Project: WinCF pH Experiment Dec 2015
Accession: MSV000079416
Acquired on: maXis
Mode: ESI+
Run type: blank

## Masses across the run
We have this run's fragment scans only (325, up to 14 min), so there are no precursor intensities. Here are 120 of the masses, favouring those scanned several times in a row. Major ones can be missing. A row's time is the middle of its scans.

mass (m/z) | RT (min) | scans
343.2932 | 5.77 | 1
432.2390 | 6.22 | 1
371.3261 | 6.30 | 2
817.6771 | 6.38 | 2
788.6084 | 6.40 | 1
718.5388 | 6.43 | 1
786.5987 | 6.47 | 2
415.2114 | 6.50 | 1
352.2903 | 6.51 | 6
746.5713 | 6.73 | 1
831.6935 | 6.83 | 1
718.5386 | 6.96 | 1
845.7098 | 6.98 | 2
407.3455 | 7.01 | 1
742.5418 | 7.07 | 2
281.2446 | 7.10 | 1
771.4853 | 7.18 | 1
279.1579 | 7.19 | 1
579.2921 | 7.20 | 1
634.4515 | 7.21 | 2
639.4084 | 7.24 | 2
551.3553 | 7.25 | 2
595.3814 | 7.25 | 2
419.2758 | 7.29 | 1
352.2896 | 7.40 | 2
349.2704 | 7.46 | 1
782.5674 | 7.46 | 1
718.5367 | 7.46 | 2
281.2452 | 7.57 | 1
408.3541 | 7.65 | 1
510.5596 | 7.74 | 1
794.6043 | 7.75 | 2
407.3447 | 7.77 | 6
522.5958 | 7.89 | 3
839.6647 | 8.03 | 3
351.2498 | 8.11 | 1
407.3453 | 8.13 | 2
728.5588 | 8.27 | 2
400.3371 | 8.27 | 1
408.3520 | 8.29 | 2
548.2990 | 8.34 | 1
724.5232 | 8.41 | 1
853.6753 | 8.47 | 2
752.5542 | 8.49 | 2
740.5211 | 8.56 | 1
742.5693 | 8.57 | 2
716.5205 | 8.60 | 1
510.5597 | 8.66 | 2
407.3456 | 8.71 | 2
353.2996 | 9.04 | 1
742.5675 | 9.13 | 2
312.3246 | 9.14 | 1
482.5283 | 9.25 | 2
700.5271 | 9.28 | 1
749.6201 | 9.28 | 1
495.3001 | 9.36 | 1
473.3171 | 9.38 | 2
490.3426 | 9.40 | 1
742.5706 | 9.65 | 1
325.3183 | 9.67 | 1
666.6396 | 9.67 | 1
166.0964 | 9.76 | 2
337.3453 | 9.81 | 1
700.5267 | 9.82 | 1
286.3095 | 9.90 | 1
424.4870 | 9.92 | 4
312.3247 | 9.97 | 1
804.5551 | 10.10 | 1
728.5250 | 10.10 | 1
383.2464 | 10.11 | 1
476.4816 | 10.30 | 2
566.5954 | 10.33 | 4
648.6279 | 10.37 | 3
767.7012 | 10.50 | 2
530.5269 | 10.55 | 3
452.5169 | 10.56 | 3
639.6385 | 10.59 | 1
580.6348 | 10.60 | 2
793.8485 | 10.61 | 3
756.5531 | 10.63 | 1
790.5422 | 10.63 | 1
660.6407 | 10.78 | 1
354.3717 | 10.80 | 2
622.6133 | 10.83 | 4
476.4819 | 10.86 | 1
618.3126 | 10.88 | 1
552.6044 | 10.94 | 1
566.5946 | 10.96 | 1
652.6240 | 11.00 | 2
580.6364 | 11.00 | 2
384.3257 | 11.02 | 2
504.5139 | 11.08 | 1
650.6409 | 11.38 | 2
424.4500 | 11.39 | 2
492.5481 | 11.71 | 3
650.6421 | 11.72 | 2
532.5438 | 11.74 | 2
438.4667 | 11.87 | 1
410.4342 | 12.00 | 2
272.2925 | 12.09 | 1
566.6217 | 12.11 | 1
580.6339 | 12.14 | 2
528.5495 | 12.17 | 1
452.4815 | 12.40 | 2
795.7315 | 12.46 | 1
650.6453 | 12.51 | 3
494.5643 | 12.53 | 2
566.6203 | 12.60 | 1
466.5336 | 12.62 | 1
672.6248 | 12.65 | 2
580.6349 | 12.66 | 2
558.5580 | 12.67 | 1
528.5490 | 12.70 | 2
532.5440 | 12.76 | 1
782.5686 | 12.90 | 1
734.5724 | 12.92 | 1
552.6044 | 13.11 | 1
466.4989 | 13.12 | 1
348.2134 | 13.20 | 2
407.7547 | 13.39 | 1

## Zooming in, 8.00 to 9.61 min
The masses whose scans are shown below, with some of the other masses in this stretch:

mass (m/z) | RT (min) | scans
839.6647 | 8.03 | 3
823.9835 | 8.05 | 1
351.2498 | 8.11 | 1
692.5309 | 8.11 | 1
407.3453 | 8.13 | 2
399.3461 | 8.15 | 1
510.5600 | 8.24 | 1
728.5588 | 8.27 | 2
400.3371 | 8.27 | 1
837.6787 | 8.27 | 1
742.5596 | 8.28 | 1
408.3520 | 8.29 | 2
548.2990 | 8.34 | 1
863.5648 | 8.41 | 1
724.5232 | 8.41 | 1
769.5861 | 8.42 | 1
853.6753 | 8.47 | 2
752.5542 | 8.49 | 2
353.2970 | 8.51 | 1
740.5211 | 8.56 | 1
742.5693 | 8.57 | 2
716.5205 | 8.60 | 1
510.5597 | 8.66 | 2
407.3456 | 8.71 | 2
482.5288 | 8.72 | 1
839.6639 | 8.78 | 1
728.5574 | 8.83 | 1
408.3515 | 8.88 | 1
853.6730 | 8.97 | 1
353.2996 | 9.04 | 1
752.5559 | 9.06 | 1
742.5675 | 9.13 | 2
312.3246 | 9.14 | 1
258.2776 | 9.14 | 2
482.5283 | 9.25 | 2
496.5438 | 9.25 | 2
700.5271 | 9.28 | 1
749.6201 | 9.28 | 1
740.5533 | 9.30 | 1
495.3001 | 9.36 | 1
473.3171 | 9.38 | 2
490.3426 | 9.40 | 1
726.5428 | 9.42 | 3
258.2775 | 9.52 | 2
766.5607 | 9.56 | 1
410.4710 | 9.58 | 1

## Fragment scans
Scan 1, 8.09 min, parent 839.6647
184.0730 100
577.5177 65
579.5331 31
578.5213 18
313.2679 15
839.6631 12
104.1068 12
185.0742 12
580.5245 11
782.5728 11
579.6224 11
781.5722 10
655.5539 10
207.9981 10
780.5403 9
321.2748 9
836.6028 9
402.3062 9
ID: A weak lead: PC O-40:5, C48H88NO7P, [M+NH4]+. A better scan would help confirm this.
Annotated peaks:
- 104.1068 C5H14NO+
- 321.2748 C16H37N2O4+
- 580.5245 C36H70NO4+
- 655.5539 C38H76N2O4P+
- 839.6631 C48H92N2O7P+ (precursor)

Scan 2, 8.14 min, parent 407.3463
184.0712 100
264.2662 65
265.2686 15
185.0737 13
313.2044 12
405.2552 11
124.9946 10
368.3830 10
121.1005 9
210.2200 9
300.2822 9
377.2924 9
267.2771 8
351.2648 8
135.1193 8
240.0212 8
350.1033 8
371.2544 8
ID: Small ions: 121.1005 C9H13+.

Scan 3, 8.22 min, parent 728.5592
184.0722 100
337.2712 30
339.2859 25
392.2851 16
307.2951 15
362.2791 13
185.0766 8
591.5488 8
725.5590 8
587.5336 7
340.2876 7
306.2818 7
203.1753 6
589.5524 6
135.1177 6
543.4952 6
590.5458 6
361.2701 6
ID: Tentative composition C41H79NO7P+. A better scan would help confirm this.
Annotated peaks:
- 337.2712 C21H37O3+
- 339.2859 C21H39O3+
- 361.2701 C23H37O3+
- 362.2791 C19H41NO3P+
- 587.5336 C39H71O3+
- 589.5524 C39H73O3+
- 590.5458 C38H72NO3+

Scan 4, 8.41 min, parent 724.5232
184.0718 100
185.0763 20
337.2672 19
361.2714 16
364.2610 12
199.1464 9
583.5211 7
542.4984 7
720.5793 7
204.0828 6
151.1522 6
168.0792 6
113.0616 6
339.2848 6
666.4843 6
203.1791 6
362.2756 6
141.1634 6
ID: Tentative composition C41H75NO7P+. Likely class: Glycerophospholipids.
Annotated peaks:
- 141.1634 C10H21+
- 168.0792 C12H10N+
- 199.1464 C15H19+
- 203.1791 C15H23+
- 361.2714 C23H37O3+
- 583.5211 C36H72O3P+
- 666.4843 C38H69NO6P+

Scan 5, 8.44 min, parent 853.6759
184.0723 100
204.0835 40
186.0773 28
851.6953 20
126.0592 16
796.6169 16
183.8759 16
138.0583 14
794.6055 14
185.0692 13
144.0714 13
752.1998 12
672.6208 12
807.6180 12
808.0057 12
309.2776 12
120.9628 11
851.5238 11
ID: Tentative composition C49H94N2O7P+.
Annotated peaks:
- 185.0692 C11H9N2O+
- 309.2776 C20H37O2+
- 794.6055 C46H85NO7P+
- 796.6169 C46H87NO7P+
- 807.6180 C48H88O7P+

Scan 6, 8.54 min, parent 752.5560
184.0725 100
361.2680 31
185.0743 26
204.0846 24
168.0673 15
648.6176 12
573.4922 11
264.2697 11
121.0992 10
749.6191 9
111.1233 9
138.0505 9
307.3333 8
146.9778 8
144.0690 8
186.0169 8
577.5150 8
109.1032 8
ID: Tentative composition C43H79NO7P+.

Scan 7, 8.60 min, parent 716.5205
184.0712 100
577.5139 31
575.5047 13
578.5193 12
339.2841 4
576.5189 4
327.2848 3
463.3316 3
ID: The ion is C39H75NO8P+. Likely class: Glycerophospholipids.
Annotated peaks:
- 575.5047 C37H67O4+
- 577.5139 C37H69O4+

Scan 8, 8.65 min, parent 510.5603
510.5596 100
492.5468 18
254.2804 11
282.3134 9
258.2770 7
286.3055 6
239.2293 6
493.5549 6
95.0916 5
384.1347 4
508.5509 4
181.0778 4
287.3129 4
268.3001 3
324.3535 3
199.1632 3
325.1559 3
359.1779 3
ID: Tentative composition C34H72NO+. A better scan would help confirm this.

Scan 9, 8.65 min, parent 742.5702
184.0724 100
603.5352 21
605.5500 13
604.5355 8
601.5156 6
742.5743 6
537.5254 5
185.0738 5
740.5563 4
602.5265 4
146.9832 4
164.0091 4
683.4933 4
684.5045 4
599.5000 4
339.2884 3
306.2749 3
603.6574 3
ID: Likely the lipid PC O-34:3 (C42H80NO7P, [M+H]+). A better scan would help confirm this.
Annotated peaks:
- 146.9832 C4H4O4P+
- 164.0091 C4H7NO4P+
- 601.5156 C39H69O4+
- 602.5265 C35H73NO4P+
- 603.5352 C39H71O4+
- 605.5500 C39H73O4+
- 742.5743 C42H81NO7P+ (precursor)

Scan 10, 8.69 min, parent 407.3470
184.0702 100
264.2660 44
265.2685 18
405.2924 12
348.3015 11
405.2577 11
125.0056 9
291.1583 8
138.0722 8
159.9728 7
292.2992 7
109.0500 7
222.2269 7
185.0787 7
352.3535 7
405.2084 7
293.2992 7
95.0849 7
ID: Small ions: 95.0849 C7H11+.

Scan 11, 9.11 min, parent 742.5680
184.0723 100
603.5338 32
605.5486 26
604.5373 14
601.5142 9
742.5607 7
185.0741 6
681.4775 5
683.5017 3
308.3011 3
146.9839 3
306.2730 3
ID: Likely formula C42H80NO7P ([M+H]+, ion C42H81NO7P+). Likely class: Glycerophospholipids. A better scan would help confirm this.
Annotated peaks:
- 601.5142 C39H69O4+
- 603.5338 C39H71O4+
- 605.5486 C39H73O4+

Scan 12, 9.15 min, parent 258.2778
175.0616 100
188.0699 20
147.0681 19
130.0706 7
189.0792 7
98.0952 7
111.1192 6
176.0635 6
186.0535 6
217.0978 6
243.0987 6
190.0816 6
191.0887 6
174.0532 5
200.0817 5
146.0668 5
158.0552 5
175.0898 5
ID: Tentative composition C16H36NO+. Much of the strong signal is not assigned to this ion.

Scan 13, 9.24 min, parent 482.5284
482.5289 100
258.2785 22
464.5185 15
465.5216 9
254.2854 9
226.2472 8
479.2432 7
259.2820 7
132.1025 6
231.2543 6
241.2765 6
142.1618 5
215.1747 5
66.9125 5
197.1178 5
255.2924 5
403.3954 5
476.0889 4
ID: Losses from the precursor: H2O to 464.5185. Small ions: 132.1025 C6H14NO2+.

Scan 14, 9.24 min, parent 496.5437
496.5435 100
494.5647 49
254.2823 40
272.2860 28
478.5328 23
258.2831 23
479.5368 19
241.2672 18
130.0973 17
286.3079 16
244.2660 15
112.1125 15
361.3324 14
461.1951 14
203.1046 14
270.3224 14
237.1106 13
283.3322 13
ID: Losses from the precursor: H2O to 478.5328. Small ions: 112.1125 C7H14N+.

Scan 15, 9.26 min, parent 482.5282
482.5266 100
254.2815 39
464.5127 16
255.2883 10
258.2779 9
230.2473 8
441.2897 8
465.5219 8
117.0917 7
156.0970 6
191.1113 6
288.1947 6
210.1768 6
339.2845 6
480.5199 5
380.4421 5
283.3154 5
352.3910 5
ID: Small ions: 117.0917 C6H13O2+.

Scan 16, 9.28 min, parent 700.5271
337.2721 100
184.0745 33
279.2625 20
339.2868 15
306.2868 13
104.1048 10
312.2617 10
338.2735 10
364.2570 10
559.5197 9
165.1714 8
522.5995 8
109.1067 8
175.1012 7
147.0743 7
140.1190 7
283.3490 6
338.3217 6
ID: Tentative composition C39H75NO7P+. Likely class: Glycerophospholipids.
Annotated peaks:
- 337.2721 C21H37O3+
- 339.2868 C21H39O3+
- 559.5197 C34H72O3P+

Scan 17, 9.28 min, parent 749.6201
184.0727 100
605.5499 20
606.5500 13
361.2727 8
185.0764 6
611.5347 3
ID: Likely the lipid PC O-34:0 (C42H86NO7P, [M+H]+). The selected precursor is its M+1 isotope peak.

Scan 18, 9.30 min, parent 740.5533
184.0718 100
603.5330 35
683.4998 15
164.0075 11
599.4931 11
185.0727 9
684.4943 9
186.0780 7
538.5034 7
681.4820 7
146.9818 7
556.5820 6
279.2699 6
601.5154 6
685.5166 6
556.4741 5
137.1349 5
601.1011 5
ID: Likely the lipid PC O-34:4 (C42H78NO7P, [M+H]+).
Annotated peaks:
- 556.5820 C39H74N+
- 601.5154 C39H69O4+
- 603.5330 C39H71O4+
- 681.4820 C39H70O7P+
- 683.4998 C39H72O7P+
- 684.4943 C38H71NO7P+
- 685.5166 C39H74O7P+

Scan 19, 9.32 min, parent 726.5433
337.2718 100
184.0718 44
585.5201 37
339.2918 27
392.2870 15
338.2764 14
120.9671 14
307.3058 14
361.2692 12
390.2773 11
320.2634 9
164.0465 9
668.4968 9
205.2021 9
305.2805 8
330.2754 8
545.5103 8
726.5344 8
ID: Tentative composition C41H77NO7P+. Likely class: Glycerophospholipids.
Annotated peaks:
- 120.9671 C2H2O4P+
- 164.0465 C5H11NO3P+
- 305.2805 C21H37O+
- 337.2718 C21H37O3+
- 339.2918 C24H37N+•
- 585.5201 C39H69O3+
- 668.4968 C38H71NO6P+
- 726.5344 C41H77NO7P+ (precursor)

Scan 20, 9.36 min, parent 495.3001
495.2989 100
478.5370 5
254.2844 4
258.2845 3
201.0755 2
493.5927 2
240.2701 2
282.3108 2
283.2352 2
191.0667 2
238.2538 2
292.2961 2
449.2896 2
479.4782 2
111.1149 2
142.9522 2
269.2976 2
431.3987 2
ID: The ion is C29H45NaO3P+. This ion alone may not settle the call.

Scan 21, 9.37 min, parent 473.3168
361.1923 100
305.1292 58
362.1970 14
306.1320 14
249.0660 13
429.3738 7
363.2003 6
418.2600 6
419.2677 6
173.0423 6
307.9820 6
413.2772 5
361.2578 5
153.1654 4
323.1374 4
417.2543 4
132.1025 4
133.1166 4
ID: Likely formula C29H45O3P ([M+H]+, ion C29H46O3P+). Likely class: Benzene and substituted derivatives.
Structure candidates for C29H45O3P [M+H]+, most likely first:
- CC(C)(C)c1ccc(OP(C)(=O)Oc2ccc(C(C)(C)C)cc2C(C)(C)C)c(C(C)(C)C)c1: 25%
- bis(2,4-ditert-butylphenyl) methyl phosphite, COP(Oc1ccc(C(C)(C)C)cc1C(C)(C)C)Oc1ccc(C(C)(C)C)cc1C(C)(C)C: 14%
- Cc1cc(C(C)(C)C)c(OP(O)Oc2ccc(C(C)(C)C)cc2C(C)(C)C)c(C(C)(C)C)c1: 11%
- none of these: 50%
Annotated peaks:
- 249.0660 C13H14O3P+
- 305.1292 C17H22O3P+
- 361.1923 C21H30O3P+
- 417.2543 C25H38O3P+
- 419.2677 C25H40O3P+

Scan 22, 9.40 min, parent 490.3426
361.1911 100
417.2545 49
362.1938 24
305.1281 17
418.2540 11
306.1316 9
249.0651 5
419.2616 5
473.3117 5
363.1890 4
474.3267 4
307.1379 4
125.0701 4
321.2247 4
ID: Appears at about the same time as scan 21, and together they fit one molecule, C29H45O3P, as [M+H]+ there and [M+NH4]+ here. The ion is then C29H49NO3P+.
Annotated peaks:
- 249.0651 C13H14O3P+
- 305.1281 C17H22O3P+
- 361.1911 C21H30O3P+
- 417.2545 C25H38O3P+

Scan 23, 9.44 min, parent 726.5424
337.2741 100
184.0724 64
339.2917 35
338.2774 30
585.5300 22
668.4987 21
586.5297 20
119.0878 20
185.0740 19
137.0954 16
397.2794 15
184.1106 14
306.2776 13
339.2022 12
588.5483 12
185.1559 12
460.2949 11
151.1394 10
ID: Tentative composition C41H77NO7P+. Likely class: Glycerophospholipids.
Annotated peaks:
- 137.0954 C9H13O+
- 184.1106 C13H14N+
- 306.2776 C20H36NO+
- 337.2741 C21H37O3+
- 339.2917 C24H37N+•
- 586.5297 C35H73NO3P+
- 668.4987 C38H71NO6P+

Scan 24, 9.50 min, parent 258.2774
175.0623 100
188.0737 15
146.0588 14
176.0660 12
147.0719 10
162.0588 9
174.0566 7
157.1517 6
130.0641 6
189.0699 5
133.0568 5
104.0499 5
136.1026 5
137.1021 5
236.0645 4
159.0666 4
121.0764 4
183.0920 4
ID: Unassigned.

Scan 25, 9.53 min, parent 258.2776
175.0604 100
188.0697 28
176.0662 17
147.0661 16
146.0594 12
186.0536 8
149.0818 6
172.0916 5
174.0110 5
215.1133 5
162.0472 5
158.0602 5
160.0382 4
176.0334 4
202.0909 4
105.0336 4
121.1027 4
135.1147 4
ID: Tentative composition C16H36NO+. Much of the strong signal is not assigned to this ion.

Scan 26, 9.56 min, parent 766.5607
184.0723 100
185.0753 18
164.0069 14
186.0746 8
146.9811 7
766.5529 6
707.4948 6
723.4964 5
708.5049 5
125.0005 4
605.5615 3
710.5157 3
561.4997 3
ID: Likely formula C40H80NO10P ([M+H]+, ion C40H81NO10P+). Likely class: Glycerophospholipids.
Annotated peaks:
- 125.0005 C2H6O4P+
- 766.5529 C40H81NO10P+ (precursor)

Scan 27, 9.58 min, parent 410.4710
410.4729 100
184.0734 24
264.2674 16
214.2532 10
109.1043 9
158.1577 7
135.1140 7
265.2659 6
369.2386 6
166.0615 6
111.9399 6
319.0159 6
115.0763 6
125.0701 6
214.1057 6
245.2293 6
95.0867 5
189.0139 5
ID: Unassigned.

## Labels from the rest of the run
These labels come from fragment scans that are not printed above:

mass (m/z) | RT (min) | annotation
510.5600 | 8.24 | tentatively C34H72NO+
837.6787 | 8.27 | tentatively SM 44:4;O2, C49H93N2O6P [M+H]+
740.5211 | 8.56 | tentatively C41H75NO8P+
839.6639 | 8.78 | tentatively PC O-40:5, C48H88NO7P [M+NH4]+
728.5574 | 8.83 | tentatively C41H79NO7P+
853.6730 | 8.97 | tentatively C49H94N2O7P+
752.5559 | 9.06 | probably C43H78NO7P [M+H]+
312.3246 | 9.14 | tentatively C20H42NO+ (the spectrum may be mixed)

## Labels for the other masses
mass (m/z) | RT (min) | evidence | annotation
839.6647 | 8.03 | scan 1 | tentatively PC O-40:5, C48H88NO7P [M+NH4]+
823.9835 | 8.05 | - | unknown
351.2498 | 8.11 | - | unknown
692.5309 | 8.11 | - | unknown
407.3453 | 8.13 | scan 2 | unknown
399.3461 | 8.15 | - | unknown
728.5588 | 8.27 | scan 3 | tentatively C41H79NO7P+
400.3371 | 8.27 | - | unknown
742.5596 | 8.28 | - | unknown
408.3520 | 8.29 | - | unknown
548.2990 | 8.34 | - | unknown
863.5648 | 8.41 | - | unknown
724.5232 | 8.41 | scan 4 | tentatively C41H75NO7P+
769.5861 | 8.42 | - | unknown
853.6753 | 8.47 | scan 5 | tentatively C49H94N2O7P+
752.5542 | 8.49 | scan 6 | tentatively C43H79NO7P+
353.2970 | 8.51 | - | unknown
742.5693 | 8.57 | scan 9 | likely PC O-34:3, C42H80NO7P [M+H]+
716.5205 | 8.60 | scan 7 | C39H75NO8P+
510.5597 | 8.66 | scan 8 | tentatively C34H72NO+
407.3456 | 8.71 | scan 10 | unknown
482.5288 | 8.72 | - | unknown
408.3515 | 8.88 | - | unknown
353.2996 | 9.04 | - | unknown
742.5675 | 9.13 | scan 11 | probably C42H80NO7P [M+H]+
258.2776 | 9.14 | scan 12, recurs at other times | tentatively C16H36NO+ (the spectrum may be mixed) (perhaps background, or a peak's tail)
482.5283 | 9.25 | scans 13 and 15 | unknown
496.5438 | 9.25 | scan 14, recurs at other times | unknown (perhaps background, or a peak's tail)
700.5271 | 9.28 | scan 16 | tentatively C39H75NO7P+
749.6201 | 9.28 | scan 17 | perhaps an isotope peak of C42H87NO7P+
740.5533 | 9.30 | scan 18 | likely PC O-34:4, C42H78NO7P [M+H]+
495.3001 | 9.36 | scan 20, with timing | probably [M+Na]+ of the molecule that gives 473.3171 (C29H45O3P)
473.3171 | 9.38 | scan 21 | probably C29H45O3P [M+H]+
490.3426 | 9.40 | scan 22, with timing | probably [M+NH4]+ of the molecule that gives 473.3171 (C29H45O3P)
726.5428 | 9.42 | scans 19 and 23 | tentatively C41H77NO7P+
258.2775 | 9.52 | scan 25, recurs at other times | tentatively C16H36NO+ (the spectrum may be mixed) (perhaps background, or a peak's tail)
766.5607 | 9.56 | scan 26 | probably C40H80NO10P [M+H]+
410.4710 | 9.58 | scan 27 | unknown

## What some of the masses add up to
- At 9.38 min, 3 masses probably come from one molecule, C29H45O3P: 473.3171 [M+H]+, 495.3001 [M+Na]+ and 490.3426 [M+NH4]+.